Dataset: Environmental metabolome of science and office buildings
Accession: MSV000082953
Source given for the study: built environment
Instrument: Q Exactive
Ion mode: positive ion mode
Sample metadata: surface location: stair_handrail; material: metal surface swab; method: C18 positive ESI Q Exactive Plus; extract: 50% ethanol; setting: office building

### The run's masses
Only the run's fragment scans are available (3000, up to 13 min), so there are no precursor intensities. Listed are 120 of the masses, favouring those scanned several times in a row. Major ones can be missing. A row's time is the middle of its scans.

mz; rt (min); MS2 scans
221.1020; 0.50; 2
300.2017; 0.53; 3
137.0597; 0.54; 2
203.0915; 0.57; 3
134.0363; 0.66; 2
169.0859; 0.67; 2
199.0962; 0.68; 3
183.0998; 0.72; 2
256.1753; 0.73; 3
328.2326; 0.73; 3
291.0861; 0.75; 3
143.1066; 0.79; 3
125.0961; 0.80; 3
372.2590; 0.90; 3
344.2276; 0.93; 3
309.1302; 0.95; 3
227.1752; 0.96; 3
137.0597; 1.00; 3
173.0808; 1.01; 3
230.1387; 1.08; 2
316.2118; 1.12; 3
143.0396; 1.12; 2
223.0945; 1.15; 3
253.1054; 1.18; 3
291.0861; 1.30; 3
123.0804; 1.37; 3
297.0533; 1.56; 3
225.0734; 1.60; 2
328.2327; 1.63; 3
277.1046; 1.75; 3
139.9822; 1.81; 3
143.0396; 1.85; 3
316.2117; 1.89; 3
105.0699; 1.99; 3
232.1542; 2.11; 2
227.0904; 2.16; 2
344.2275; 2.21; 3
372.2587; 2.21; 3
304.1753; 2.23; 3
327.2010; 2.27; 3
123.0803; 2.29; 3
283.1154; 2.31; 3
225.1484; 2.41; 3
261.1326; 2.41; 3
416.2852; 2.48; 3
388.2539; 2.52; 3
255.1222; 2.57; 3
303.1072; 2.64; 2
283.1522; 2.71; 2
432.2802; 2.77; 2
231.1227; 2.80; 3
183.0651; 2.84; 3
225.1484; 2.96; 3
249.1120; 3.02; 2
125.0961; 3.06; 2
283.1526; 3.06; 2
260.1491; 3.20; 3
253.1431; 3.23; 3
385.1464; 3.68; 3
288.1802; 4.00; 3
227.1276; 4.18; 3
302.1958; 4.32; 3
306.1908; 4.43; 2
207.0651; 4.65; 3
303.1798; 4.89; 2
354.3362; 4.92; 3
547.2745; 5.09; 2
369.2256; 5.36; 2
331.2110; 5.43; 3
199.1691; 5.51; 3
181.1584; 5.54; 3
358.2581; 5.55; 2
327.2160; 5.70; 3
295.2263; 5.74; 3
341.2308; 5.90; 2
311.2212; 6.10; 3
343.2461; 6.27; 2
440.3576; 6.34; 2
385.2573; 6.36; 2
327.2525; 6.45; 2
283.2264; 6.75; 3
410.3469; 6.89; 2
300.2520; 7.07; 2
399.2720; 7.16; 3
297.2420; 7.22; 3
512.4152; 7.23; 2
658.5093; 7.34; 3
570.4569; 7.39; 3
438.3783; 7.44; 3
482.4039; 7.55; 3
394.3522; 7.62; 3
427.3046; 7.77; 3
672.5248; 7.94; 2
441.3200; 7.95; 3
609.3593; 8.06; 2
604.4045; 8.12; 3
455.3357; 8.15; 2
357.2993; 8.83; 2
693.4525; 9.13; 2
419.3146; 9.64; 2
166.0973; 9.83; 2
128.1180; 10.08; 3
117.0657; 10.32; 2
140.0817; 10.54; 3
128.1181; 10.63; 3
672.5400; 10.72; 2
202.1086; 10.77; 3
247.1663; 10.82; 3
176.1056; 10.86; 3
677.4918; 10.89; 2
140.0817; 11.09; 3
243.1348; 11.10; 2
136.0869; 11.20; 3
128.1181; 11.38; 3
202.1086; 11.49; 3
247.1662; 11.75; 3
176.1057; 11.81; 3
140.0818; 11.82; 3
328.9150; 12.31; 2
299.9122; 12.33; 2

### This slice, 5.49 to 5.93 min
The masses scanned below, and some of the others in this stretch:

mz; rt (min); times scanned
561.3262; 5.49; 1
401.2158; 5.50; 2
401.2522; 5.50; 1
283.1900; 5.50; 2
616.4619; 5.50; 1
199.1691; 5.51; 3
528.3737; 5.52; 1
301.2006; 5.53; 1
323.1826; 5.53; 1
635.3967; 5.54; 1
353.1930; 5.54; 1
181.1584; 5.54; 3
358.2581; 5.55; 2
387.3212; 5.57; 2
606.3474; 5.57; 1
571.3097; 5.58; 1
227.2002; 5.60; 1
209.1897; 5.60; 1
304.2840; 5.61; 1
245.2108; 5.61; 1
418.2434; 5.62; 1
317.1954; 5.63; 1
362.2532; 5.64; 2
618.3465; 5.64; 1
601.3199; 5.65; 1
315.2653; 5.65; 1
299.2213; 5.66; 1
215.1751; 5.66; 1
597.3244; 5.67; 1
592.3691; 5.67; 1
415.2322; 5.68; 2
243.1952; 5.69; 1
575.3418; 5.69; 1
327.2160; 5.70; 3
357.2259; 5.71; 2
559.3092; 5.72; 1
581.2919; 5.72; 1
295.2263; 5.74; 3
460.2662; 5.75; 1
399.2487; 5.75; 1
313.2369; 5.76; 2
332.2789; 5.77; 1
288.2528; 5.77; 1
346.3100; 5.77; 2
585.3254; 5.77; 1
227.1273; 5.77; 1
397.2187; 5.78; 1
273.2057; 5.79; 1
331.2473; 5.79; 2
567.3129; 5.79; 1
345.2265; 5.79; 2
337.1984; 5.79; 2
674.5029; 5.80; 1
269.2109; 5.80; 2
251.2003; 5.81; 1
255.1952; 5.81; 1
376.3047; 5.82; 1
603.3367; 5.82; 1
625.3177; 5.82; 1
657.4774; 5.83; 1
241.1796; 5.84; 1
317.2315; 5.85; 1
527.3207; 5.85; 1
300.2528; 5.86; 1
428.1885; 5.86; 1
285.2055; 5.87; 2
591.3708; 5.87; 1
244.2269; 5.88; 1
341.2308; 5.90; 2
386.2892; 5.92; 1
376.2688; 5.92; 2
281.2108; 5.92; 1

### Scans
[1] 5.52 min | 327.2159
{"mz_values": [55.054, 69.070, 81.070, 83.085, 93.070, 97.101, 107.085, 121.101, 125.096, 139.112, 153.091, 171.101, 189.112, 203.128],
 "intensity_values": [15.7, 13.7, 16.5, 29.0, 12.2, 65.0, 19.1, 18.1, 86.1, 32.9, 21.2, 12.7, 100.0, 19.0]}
Ion formula probably C18H31O5+. Estimated probability 0.82.
Peak assignments:
- 55.054 C4H7+
- 69.070 C5H9+
- 81.070 C6H9+
- 83.085 C6H11+
- 93.070 C7H9+
- 97.101 C7H13+
- 107.085 C8H11+
- 121.101 C9H13+
- 125.096 C8H13O+
- 139.112 C9H15O+
- 153.091 C9H13O2+
- 171.101 C9H15O3+
- 189.112 C9H17O4+
- 203.128 C10H19O4+

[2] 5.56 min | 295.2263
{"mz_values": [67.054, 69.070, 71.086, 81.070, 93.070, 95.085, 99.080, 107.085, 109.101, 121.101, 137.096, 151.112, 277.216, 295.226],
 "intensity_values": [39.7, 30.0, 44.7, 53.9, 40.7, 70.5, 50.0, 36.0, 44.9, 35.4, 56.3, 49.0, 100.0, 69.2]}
The ion is C18H31O3+. Estimated probability 1.00.
Peak assignments:
- 67.054 C5H7+
- 69.070 C5H9+
- 71.086 C5H11+
- 81.070 C6H9+
- 93.070 C7H9+
- 95.085 C7H11+
- 99.080 C6H11O+
- 107.085 C8H11+
- 109.101 C8H13+
- 121.101 C9H13+
- 137.096 C9H13O+
- 151.112 C10H15O+
- 277.216 C18H29O2+ (loss of H2O)
- 295.226 precursor

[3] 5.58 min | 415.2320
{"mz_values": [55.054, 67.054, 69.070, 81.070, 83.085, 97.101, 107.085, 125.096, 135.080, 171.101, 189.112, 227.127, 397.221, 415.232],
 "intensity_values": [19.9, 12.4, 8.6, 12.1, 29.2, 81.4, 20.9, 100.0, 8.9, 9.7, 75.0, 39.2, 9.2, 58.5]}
The ion is C21H35O8+. Estimated probability 0.94.
Peak assignments:
- 55.054 C4H7+
- 67.054 C5H7+
- 69.070 C5H9+
- 81.070 C6H9+
- 83.085 C6H11+
- 97.101 C7H13+
- 107.085 C8H11+
- 125.096 C8H13O+
- 135.080 C9H11O+
- 171.101 C9H15O3+
- 189.112 C9H17O4+
- 227.127 C12H19O4+
- 397.221 C21H33O7+ (loss of H2O)
- 415.232 precursor

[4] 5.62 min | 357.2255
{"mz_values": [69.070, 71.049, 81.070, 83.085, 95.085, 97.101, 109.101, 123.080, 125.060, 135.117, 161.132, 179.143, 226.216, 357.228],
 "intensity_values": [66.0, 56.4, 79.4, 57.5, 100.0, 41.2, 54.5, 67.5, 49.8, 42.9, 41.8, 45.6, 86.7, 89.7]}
Fragments with one fitting formula: 161.132 C12H17+, 135.117 C10H15+, 125.060 C7H9O2+, 123.080 C8H11O+, 109.101 C8H13+, 97.101 C7H13+, 95.085 C7H11+, 83.085 C6H11+, 81.070 C6H9+, 71.049 C4H7O+, 69.070 C5H9+.

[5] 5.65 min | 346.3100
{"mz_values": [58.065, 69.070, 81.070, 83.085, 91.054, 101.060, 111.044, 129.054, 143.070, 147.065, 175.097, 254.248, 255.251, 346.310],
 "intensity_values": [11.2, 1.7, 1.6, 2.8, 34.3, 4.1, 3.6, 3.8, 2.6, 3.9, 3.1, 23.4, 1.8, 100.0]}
Tentatively CC(=O)CCCCCCCCCCCC[N+](C)(C)Cc1ccccc1 or a related isomer (C23H40NO, [M]+). Estimated probability 0.69.
Peak assignments:
- 58.065 C3H8N+
- 69.070 C5H9+
- 81.070 C6H9+
- 83.085 C6H11+
- 91.054 C7H7+
- 254.248 C16H32NO+ (loss of C7H8)
- 346.310 precursor

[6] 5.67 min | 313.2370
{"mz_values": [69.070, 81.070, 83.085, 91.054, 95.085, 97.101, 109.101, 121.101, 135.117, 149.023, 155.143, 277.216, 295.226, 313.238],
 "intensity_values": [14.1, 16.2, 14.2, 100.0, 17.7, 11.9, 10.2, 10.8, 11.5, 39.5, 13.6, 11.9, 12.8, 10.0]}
The ion is C18H33O4+. Estimated probability 1.00.
Peak assignments:
- 69.070 C5H9+
- 81.070 C6H9+
- 83.085 C6H11+
- 91.054 C7H7+
- 95.085 C7H11+
- 97.101 C7H13+
- 109.101 C8H13+
- 121.101 C9H13+
- 135.117 C10H15+
- 155.143 C10H19O+
- 277.216 C18H29O2+ (loss of 2 H2O)
- 295.226 C18H31O3+ (loss of H2O)
- 313.238 precursor

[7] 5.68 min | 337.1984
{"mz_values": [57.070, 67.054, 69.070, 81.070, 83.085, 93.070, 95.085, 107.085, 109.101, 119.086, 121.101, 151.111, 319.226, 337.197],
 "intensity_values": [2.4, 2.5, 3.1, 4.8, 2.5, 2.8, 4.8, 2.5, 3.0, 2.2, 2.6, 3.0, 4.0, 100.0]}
The ion is C17H30NaO5+. Another ion of the same compound would help confirm this. Estimated probability 0.97.
Peak assignments:
- 57.070 C4H9+
- 67.054 C5H7+
- 69.070 C5H9+
- 81.070 C6H9+
- 83.085 C6H11+
- 93.070 C7H9+
- 95.085 C7H11+
- 107.085 C8H11+
- 109.101 C8H13+
- 119.086 C9H11+
- 121.101 C9H13+
- 151.111 C10H15O+
- 337.197 precursor

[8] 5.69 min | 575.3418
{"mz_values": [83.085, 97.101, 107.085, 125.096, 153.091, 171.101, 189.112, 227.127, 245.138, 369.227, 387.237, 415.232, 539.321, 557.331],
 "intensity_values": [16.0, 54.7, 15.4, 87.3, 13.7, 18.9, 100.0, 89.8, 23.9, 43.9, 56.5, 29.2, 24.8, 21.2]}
Ion formula probably C29H51O11+.
Peak assignments:
- 83.085 C6H11+
- 97.101 C7H13+
- 107.085 C8H11+
- 125.096 C8H13O+
- 153.091 C9H13O2+
- 171.101 C9H15O3+
- 189.112 C9H17O4+
- 227.127 C12H19O4+
- 245.138 C12H21O5+
- 369.227 C20H33O6+
- 387.237 C20H35O7+
- 415.232 C21H35O8+
- 539.321 C29H47O9+ (loss of 2 H2O)
- 557.331 C29H49O10+ (loss of H2O)

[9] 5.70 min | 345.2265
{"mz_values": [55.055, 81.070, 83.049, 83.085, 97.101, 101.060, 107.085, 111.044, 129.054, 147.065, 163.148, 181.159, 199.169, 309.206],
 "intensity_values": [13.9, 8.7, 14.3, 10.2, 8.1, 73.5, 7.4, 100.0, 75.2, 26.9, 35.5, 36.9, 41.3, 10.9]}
C18H33O6+; most likely C18H32O6 as [M+H]+. No structure assigned. Estimated probability 0.99.
Structure candidates for C18H32O6 [M+H]+, most likely first:
- O=C(O)CCCCCCCCCCCOC(=O)CCCCC(=O)O (in silico), p=12%
- other, p=88%
Peak assignments:
- 55.055 C4H7+
- 81.070 C6H9+
- 83.049 C5H7O+
- 83.085 C6H11+
- 97.101 C7H13+
- 101.060 C5H9O2+
- 107.085 C8H11+
- 111.044 C6H7O2+
- 129.054 C6H9O3+
- 147.065 C6H11O4+
- 163.148 C12H19+
- 181.159 C12H21O+
- 199.169 C12H23O2+
- 309.206 C18H29O4+ (loss of 2 H2O)

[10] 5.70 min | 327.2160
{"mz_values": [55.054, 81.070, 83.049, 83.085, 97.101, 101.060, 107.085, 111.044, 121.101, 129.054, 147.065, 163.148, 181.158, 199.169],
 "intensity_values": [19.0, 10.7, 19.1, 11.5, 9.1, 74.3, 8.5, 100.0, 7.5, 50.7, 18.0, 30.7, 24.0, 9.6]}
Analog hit: 3-hydroxylauroyl glutamic acid | CCCCCCCCCC(O)CC(=O)NC(CCC(=O)O)C(=O)O | [M+H-H2O]+ | delta -0.9952 | +CH -N. Ion formula C18H31O5+. The formula is firmer than the structure.
Peak assignments:
- 55.054 C4H7+
- 81.070 C6H9+
- 83.049 C5H7O+
- 83.085 C6H11+
- 97.101 C7H13+
- 101.060 C5H9O2+
- 107.085 C8H11+
- 121.101 C9H13+
- 129.054 C6H9O3+
- 147.065 C6H11O4+
- 163.148 C12H19+
- 181.158 C12H21O+

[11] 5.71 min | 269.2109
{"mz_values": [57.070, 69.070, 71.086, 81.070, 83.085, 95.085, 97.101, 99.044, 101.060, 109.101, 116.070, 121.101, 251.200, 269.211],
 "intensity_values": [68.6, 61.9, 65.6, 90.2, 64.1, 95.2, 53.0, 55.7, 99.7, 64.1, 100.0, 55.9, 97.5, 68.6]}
Losses from the precursor: H2O to 251.200. Fragments with one fitting formula: 121.101 C9H13+, 109.101 C8H13+, 101.060 C5H9O2+, 99.044 C5H7O2+, 97.101 C7H13+, 95.085 C7H11+, 83.085 C6H11+, 81.070 C6H9+, 71.086 C5H11+, 69.070 C5H9+, 57.070 C4H9+.

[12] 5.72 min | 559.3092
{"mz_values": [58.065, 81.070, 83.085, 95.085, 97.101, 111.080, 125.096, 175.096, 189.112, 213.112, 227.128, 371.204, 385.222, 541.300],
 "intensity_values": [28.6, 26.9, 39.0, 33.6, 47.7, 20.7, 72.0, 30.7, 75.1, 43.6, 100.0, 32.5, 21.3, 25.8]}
Ion formula probably C28H52BrN2O4+. A better scan would help confirm this. Estimated probability 0.89.
Peak assignments:
- 58.065 C3H8N+
- 81.070 C6H9+
- 83.085 C6H11+
- 95.085 C7H11+
- 97.101 C7H13+
- 111.080 C7H11O+
- 125.096 C8H13O+
- 175.096 C8H15O4+
- 189.112 C9H17O4+
- 213.112 C11H17O4+
- 227.128 C12H19O4+
- 385.222 C20H38BrN2+
- 541.300 C28H50BrN2O3+ (loss of H2O)

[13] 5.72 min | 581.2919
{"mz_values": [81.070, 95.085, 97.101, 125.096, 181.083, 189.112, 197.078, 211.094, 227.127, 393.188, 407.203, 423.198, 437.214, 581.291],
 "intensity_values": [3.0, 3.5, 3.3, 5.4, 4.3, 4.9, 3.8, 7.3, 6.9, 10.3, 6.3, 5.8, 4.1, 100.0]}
Ion formula probably C28H51BrN2NaO4+. Another ion of the same compound would help confirm this. Estimated probability 0.88.
Peak assignments:
- 81.070 C6H9+
- 95.085 C7H11+
- 97.101 C7H13+
- 125.096 C8H13O+
- 181.083 C8H14NaO3+
- 189.112 C9H17O4+
- 197.078 C8H14NaO4+
- 211.094 C9H16NaO4+
- 227.127 C12H19O4+
- 393.188 C19H35BrN2Na+
- 407.203 C20H37BrN2Na+
- 423.198 C20H37BrN2NaO+
- 437.214 C21H39BrN2NaO+
- 581.291 precursor

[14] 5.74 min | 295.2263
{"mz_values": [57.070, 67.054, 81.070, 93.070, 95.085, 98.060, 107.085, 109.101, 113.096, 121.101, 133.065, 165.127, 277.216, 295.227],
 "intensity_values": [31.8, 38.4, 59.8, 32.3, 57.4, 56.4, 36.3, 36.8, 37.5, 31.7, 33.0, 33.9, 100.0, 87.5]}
The ion is C18H31O3+. Estimated probability 1.00.
Peak assignments:
- 57.070 C4H9+
- 67.054 C5H7+
- 81.070 C6H9+
- 93.070 C7H9+
- 95.085 C7H11+
- 107.085 C8H11+
- 109.101 C8H13+
- 113.096 C7H13O+
- 121.101 C9H13+
- 133.065 C9H9O+
- 165.127 C11H17O+
- 277.216 C18H29O2+ (loss of H2O)
- 295.227 precursor

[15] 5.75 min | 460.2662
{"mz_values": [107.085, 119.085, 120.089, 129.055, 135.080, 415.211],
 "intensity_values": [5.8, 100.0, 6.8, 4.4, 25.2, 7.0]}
Ion formula probably C25H35N5NaO2+. A better scan would help confirm this. Estimated probability 0.78.
Peak assignments:
- 107.085 C8H11+
- 119.085 C9H11+
- 135.080 C9H11O+
- 415.211 C23H28N4NaO2+ (loss of C2H7N)

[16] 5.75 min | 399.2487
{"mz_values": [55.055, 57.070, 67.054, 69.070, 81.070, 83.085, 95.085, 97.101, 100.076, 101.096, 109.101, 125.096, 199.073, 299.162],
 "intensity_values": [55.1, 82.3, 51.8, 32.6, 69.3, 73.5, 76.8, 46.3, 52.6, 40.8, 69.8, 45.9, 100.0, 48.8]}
[M+H]+ of C18H39O7P; best candidate, uncertain: Tri(butoxyethyl)phosphate, CCCCOCCOP(=O)(OCCOCCCC)OCCOCCCC. Estimated probability 0.65.
Structure candidates for C18H39O7P [M+H]+, most likely first:
- Tri(butoxyethyl)phosphate, CCCCOCCOP(=O)(OCCOCCCC)OCCOCCCC, p=65%
- tris[2-(2-methylpropoxy)ethyl] phosphate, CC(C)COCCOP(=O)(OCCOCC(C)C)OCCOCC(C)C, p=3%
- tris(2-butan-2-yloxyethyl) phosphate, CCC(C)OCCOP(=O)(OCCOC(C)CC)OCCOC(C)CC, p=3%
- other, p=29%
Peak assignments:
- 55.055 C4H7+
- 57.070 C4H9+
- 67.054 C5H7+
- 69.070 C5H9+
- 81.070 C6H9+
- 83.085 C6H11+
- 95.085 C7H11+
- 97.101 C7H13+
- 101.096 C6H13O+
- 109.101 C8H13+
- 125.096 C8H13O+
- 199.073 C6H16O5P+
- 299.162 C12H28O6P+

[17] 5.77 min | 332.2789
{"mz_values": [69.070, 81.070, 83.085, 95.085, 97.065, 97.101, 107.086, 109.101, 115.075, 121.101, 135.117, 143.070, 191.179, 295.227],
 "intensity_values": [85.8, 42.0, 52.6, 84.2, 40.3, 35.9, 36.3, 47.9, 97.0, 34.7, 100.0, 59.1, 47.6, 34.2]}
Ion formula probably C18H38NO4+. Estimated probability 0.60.
Peak assignments:
- 69.070 C5H9+
- 81.070 C6H9+
- 83.085 C6H11+
- 95.085 C7H11+
- 97.065 C6H9O+
- 97.101 C7H13+
- 107.086 C8H11+
- 109.101 C8H13+
- 115.075 C6H11O2+
- 121.101 C9H13+
- 135.117 C10H15+
- 143.070 C7H11O3+

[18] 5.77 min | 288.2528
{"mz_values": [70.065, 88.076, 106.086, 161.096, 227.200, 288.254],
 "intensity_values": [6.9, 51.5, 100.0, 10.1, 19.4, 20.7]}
[M+H]+, C16H33NO3, C(CCCCCCC)CCCC(=O)N(CCO)CCO, Lauryl diethanolamide [level 2] Branching and double-bond position are not determined by this spectrum.
Peak assignments:
- 70.065 C4H8N+
- 88.076 C4H10NO+
- 106.086 C4H12NO2+
- 227.200 C14H27O2+ (loss of C2H7NO)
- 288.254 precursor

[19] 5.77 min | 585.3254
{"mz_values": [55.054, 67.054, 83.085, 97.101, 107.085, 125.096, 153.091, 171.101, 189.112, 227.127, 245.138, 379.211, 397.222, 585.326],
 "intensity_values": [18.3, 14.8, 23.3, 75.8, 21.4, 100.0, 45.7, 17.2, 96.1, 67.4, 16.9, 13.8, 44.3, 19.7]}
Ion formula probably C30H49O11+.
Peak assignments:
- 55.054 C4H7+
- 67.054 C5H7+
- 83.085 C6H11+
- 97.101 C7H13+
- 107.085 C8H11+
- 125.096 C8H13O+
- 153.091 C9H13O2+
- 171.101 C9H15O3+
- 189.112 C9H17O4+
- 227.127 C12H19O4+
- 245.138 C12H21O5+
- 379.211 C21H31O6+
- 397.222 C21H33O7+
- 585.326 precursor

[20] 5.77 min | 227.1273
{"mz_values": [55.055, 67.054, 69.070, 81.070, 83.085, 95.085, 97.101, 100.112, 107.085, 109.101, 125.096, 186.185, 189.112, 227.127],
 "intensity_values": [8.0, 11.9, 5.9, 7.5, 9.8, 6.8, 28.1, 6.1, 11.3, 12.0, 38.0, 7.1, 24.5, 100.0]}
The ion is C12H19O4+. Estimated probability 0.99.
Peak assignments:
- 55.055 C4H7+
- 67.054 C5H7+
- 69.070 C5H9+
- 81.070 C6H9+
- 83.085 C6H11+
- 95.085 C7H11+
- 97.101 C7H13+
- 107.085 C8H11+
- 109.101 C8H13+
- 125.096 C8H13O+
- 189.112 C9H17O4+ (loss of C3H2)
- 227.127 precursor

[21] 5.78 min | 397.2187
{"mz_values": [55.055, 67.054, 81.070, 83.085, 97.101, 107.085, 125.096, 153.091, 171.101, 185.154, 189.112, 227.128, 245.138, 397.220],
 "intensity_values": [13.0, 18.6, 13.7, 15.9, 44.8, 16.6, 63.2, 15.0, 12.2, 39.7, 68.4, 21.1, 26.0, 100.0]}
Fragments with one fitting formula: 171.101 C9H15O3+, 125.096 C8H13O+, 107.085 C8H11+, 97.101 C7H13+, 83.085 C6H11+, 81.070 C6H9+, 67.054 C5H7+, 55.055 C4H7+. Ranked ion formulas (unconfirmed): C19H34NaO7+, score 0.29.

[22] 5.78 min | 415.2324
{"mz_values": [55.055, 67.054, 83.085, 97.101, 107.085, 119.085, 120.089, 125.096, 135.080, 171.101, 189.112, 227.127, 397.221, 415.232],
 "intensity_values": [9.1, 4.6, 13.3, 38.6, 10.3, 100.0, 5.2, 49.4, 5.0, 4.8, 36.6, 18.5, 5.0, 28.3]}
The ion is C21H35O8+. Estimated probability 0.94.
Peak assignments:
- 55.055 C4H7+
- 67.054 C5H7+
- 83.085 C6H11+
- 97.101 C7H13+
- 107.085 C8H11+
- 119.085 C9H11+
- 125.096 C8H13O+
- 135.080 C9H11O+
- 171.101 C9H15O3+
- 189.112 C9H17O4+
- 227.127 C12H19O4+
- 397.221 C21H33O7+ (loss of H2O)
- 415.232 precursor

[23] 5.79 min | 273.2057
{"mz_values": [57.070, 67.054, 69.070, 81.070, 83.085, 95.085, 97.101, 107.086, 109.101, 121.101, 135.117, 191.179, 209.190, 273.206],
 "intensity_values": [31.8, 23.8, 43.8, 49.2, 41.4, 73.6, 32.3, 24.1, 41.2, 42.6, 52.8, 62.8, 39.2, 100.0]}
C15H29O4+; most likely C15H28O4 as [M+H]+. No structure assigned. Estimated probability 0.99.
Structure candidates for C15H28O4 [M+H]+, most likely first:
- Pentadecanedioic acid, O=C(O)CCCCCCCCCCCCCC(=O)O, p=46%
- other, p=54%
Peak assignments:
- 57.070 C4H9+
- 67.054 C5H7+
- 69.070 C5H9+
- 81.070 C6H9+
- 83.085 C6H11+
- 95.085 C7H11+
- 97.101 C7H13+
- 107.086 C8H11+
- 109.101 C8H13+
- 121.101 C9H13+
- 135.117 C10H15+
- 191.179 C14H23+
- 209.190 C14H25O+ (loss of CH2O2 + H2O)
- 273.206 precursor

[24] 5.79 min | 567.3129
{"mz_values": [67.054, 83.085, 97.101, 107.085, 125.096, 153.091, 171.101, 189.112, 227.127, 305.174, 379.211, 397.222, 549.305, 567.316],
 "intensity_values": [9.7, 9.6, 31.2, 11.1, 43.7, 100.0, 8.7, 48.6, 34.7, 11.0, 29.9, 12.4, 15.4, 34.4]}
Ion formula probably C28H48NaO10+. Another ion of the same compound would help confirm this. Estimated probability 0.74.
Peak assignments:
- 67.054 C5H7+
- 83.085 C6H11+
- 97.101 C7H13+
- 107.085 C8H11+
- 125.096 C8H13O+
- 153.091 C9H13O2+
- 171.101 C9H15O3+
- 189.112 C9H17O4+
- 227.127 C12H19O4+
- 305.174 C18H25O4+
- 379.211 C21H31O6+
- 397.222 C21H33O7+
- 567.316 precursor

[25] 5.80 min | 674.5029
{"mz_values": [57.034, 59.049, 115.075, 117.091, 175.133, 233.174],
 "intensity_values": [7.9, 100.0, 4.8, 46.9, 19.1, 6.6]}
PPG (11), CC(O)COC(C)COC(C)COC(C)COC(C)COC(C)COC(C)COC(C)COC(C)COC(C)COC(C)CO; C33H68O12, [M+NH4]+. No standard was run. Estimated probability 0.94.
Structure candidates for C33H68O12 [M+NH4]+, most likely first:
- PPG (11), CC(O)COC(C)COC(C)COC(C)COC(C)COC(C)COC(C)COC(C)COC(C)COC(C)COC(C)CO, p=94%
- other, p=6%
Peak assignments:
- 57.034 C3H5O+
- 59.049 C3H7O+
- 115.075 C6H11O2+
- 117.091 C6H13O2+
- 175.133 C9H19O3+
- 233.174 C12H25O4+

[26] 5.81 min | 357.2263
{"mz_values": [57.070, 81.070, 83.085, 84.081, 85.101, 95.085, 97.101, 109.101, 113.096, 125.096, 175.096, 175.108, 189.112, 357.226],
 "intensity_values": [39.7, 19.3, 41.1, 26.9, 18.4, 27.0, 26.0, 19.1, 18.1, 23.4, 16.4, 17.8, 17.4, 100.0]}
Fragments with one fitting formula: 125.096 C8H13O+, 113.096 C7H13O+, 109.101 C8H13+, 97.101 C7H13+, 95.085 C7H11+, 85.101 C6H13+, 84.081 C5H10N+, 83.085 C6H11+, 81.070 C6H9+, 57.070 C4H9+.

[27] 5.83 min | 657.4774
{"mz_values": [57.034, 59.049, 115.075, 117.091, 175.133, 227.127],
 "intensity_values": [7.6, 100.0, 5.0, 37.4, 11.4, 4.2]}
Appears at about the same time as scan 25, and together they fit one molecule, C33H68O12, as [M+NH4]+ there and [M+H]+ here. Likely PPG (11), CC(O)COC(C)COC(C)COC(C)COC(C)COC(C)COC(C)COC(C)COC(C)COC(C)COC(C)CO (C33H68O12, [M+H]+). Estimated probability 0.74. Class: Organooxygen compounds.
Structure candidates for C33H68O12 [M+H]+, most likely first:
- PPG (11), CC(O)COC(C)COC(C)COC(C)COC(C)COC(C)COC(C)COC(C)COC(C)COC(C)COC(C)CO, p=74%
- other, p=26%
Peak assignments:
- 57.034 C3H5O+
- 59.049 C3H7O+
- 115.075 C6H11O2+
- 117.091 C6H13O2+
- 175.133 C9H19O3+
- 227.127 C12H19O4+

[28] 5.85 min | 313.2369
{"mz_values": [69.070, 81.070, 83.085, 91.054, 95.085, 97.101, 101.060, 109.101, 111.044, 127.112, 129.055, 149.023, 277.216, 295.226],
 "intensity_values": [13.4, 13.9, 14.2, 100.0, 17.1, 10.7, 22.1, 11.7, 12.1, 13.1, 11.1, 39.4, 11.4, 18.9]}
The ion is C18H33O4+. Estimated probability 1.00.
Peak assignments:
- 69.070 C5H9+
- 81.070 C6H9+
- 83.085 C6H11+
- 91.054 C7H7+
- 95.085 C7H11+
- 97.101 C7H13+
- 101.060 C5H9O2+
- 109.101 C8H13+
- 111.044 C6H7O2+
- 127.112 C8H15O+
- 129.055 C6H9O3+
- 277.216 C18H29O2+ (loss of 2 H2O)
- 295.226 C18H31O3+ (loss of H2O)

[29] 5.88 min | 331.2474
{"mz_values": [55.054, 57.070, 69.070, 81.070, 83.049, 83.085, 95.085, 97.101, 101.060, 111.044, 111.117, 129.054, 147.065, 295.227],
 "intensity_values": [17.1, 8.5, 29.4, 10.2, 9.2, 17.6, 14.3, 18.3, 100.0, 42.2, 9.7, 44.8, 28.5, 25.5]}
C18H35O5+; most likely C18H34O5 as [M+H]+. No structure assigned. Estimated probability 0.99.
Peak assignments:
- 55.054 C4H7+
- 57.070 C4H9+
- 69.070 C5H9+
- 81.070 C6H9+
- 83.049 C5H7O+
- 83.085 C6H11+
- 95.085 C7H11+
- 97.101 C7H13+
- 101.060 C5H9O2+
- 111.044 C6H7O2+
- 111.117 C8H15+
- 129.054 C6H9O3+
- 147.065 C6H11O4+
- 295.227 C18H31O3+ (loss of 2 H2O)

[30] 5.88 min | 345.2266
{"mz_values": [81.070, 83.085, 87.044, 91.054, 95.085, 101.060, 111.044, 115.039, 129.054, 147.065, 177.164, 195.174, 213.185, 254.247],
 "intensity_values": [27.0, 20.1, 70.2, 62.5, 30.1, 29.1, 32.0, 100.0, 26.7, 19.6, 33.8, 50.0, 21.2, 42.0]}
C18H33O6+; most likely C18H32O6 as [M+H]+. No structure assigned. Estimated probability 0.86.
Peak assignments:
- 81.070 C6H9+
- 83.085 C6H11+
- 87.044 C4H7O2+
- 91.054 C7H7+
- 95.085 C7H11+
- 101.060 C5H9O2+
- 111.044 C6H7O2+
- 115.039 C5H7O3+
- 129.054 C6H9O3+
- 147.065 C6H11O4+
- 177.164 C13H21+
- 195.174 C13H23O+
- 213.185 C13H25O2+

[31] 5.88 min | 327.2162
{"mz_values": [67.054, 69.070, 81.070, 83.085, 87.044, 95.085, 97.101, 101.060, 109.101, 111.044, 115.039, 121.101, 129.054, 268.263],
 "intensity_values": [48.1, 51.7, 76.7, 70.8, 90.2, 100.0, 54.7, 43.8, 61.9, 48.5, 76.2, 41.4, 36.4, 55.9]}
Ion formula probably C18H31O5+. Estimated probability 0.61.
Peak assignments:
- 67.054 C5H7+
- 69.070 C5H9+
- 81.070 C6H9+
- 83.085 C6H11+
- 87.044 C4H7O2+
- 95.085 C7H11+
- 97.101 C7H13+
- 101.060 C5H9O2+
- 109.101 C8H13+
- 111.044 C6H7O2+
- 115.039 C5H7O3+
- 121.101 C9H13+
- 129.054 C6H9O3+

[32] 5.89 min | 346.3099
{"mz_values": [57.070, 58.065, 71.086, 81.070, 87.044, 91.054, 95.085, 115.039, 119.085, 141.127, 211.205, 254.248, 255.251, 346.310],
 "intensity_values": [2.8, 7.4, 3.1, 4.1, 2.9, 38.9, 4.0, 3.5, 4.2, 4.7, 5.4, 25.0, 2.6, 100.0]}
Tentatively CC(=O)CCCCCCCCCCCC[N+](C)(C)Cc1ccccc1 or a related isomer (C23H40NO, [M]+). Estimated probability 0.67. Class: Benzene and substituted derivatives.
Peak assignments:
- 57.070 C4H9+
- 58.065 C3H8N+
- 71.086 C5H11+
- 81.070 C6H9+
- 91.054 C7H7+
- 95.085 C7H11+
- 119.085 C9H11+
- 141.127 C9H17O+
- 211.205 C14H27O+
- 254.248 C16H32NO+ (loss of C7H8)
- 346.310 precursor

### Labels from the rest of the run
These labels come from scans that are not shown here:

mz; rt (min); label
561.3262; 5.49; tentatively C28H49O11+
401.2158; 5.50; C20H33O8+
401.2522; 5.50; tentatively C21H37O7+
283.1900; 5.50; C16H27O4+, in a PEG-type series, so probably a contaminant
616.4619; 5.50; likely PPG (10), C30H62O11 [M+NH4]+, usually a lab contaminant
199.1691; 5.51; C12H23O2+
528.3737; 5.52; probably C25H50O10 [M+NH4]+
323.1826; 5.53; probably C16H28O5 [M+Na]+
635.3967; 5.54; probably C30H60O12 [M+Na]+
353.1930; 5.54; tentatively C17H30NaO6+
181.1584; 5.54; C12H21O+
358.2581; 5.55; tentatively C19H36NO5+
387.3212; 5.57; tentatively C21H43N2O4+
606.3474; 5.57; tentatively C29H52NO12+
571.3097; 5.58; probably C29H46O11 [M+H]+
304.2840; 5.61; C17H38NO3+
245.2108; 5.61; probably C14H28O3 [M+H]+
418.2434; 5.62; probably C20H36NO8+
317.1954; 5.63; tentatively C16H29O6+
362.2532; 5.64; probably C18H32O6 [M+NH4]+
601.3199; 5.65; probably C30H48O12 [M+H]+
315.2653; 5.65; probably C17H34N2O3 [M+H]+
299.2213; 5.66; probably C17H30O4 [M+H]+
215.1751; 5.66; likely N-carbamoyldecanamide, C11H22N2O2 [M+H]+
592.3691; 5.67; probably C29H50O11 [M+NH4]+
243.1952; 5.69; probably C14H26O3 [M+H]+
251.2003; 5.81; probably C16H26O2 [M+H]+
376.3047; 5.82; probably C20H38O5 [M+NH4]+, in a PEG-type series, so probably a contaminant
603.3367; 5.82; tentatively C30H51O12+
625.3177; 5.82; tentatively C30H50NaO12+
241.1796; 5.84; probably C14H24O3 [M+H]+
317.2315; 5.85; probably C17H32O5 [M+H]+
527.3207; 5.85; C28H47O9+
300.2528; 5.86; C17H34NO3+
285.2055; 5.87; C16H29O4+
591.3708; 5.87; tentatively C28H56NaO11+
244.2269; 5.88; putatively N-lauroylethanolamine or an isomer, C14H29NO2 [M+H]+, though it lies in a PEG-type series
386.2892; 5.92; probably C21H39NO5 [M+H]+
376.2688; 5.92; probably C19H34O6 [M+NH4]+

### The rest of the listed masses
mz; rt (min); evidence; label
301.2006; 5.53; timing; probably [M+H]+ of the molecule that gives 323.1826 (C16H28O5)
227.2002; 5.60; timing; probably [M+H-H2O]+ of the molecule that gives 245.2108 (C14H28O3)
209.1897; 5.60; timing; probably [M+H-2H2O]+ of the molecule that gives 245.2108 (C14H28O3)
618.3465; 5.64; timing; probably [M+NH4]+ of the molecule that gives 601.3199 (C30H48O12)
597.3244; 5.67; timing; probably [M+Na]+ of the molecule that gives 592.3691 (C29H50O11)
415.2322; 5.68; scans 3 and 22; C21H35O8+
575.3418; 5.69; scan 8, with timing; probably [M+H]+ of the molecule that gives 592.3691 (C29H50O11)
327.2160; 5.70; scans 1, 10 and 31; tentatively C18H31O5+, in a PEG-type series, so probably a contaminant
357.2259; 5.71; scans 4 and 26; unknown
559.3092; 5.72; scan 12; tentatively C28H52BrN2O4+
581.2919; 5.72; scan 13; tentatively C28H51BrN2NaO4+
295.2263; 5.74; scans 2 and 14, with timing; probably [M+H-2H2O]+ of the molecule that gives 331.2473 (C18H34O5)
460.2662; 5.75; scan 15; tentatively C25H35N5NaO2+
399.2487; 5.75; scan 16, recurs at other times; tentatively Tri(butoxyethyl)phosphate, C18H39O7P [M+H]+, usually a lab contaminant (perhaps background, or a peak's tail)
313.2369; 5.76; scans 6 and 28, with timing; probably [M+H-H2O]+ of the molecule that gives 331.2473 (C18H34O5)
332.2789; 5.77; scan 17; tentatively C18H38NO4+, in a PEG-type series, so probably a contaminant
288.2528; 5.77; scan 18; putatively Lauryl diethanolamide or an isomer, C16H33NO3 [M+H]+, usually a lab contaminant
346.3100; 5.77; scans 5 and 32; tentatively CC(=O)CCCCCCCCCCCC[N+](C)(C)Cc1ccccc1 or an isomer, C23H40NO [M]+, usually a lab contaminant
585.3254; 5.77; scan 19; tentatively C30H49O11+
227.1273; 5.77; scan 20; C12H19O4+
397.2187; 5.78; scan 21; unknown
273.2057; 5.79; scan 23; probably C15H28O4 [M+H]+
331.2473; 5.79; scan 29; probably C18H34O5 [M+H]+
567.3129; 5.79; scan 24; tentatively C28H48NaO10+
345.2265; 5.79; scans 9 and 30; probably C18H32O6 [M+H]+
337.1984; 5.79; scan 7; probably C17H30NaO5+
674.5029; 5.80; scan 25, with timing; probably [M+NH4]+ of the molecule that gives 657.4774 (likely PPG (11)), usually a lab contaminant
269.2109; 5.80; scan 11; unknown
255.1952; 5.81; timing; probably [M+H-H2O]+ of the molecule that gives 273.2057 (C15H28O4)
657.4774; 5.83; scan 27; likely PPG (11), C33H68O12 [M+H]+, usually a lab contaminant
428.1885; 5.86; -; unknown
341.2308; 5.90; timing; probably [M+H-H2O]+ of the molecule that gives 376.2688 (C19H34O6)
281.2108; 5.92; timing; probably [M+H-2H2O]+ of the molecule that gives 317.2315 (C17H32O5)

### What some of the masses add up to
- At 5.53 min, 2 masses probably come from one molecule, C16H28O5: 323.1826 [M+Na]+ and 301.2006 [M+H]+.
- At 5.61 min, 3 masses probably come from one molecule, C14H28O3: 245.2108 [M+H]+, 227.2002 [M+H-H2O]+ and 209.1897 [M+H-2H2O]+.
- At 5.65 min, 2 masses probably come from one molecule, C30H48O12: 601.3199 [M+H]+ and 618.3465 [M+NH4]+.
- At 5.67 min, 3 masses probably come from one molecule, C29H50O11: 592.3691 [M+NH4]+, 575.3418 [M+H]+ and 597.3244 [M+Na]+.
- At 5.79 min, 2 masses probably come from one molecule, C15H28O4: 273.2057 [M+H]+ and 255.1952 [M+H-H2O]+.
- At 5.79 min, 3 masses probably come from one molecule, C18H34O5: 331.2473 [M+H]+, 313.2369 [M+H-H2O]+ and 295.2263 [M+H-2H2O]+.
- At 5.83 min, 2 masses probably come from one molecule, likely PPG (11) (C33H68O12), usually a lab contaminant: 657.4774 [M+H]+ and 674.5029 [M+NH4]+.
- At 5.85 min, 2 masses probably come from one molecule, C17H32O5: 317.2315 [M+H]+ and 281.2108 [M+H-2H2O]+.
- At 5.92 min, 2 masses probably come from one molecule, C19H34O6: 376.2688 [M+NH4]+ and 341.2308 [M+H-H2O]+.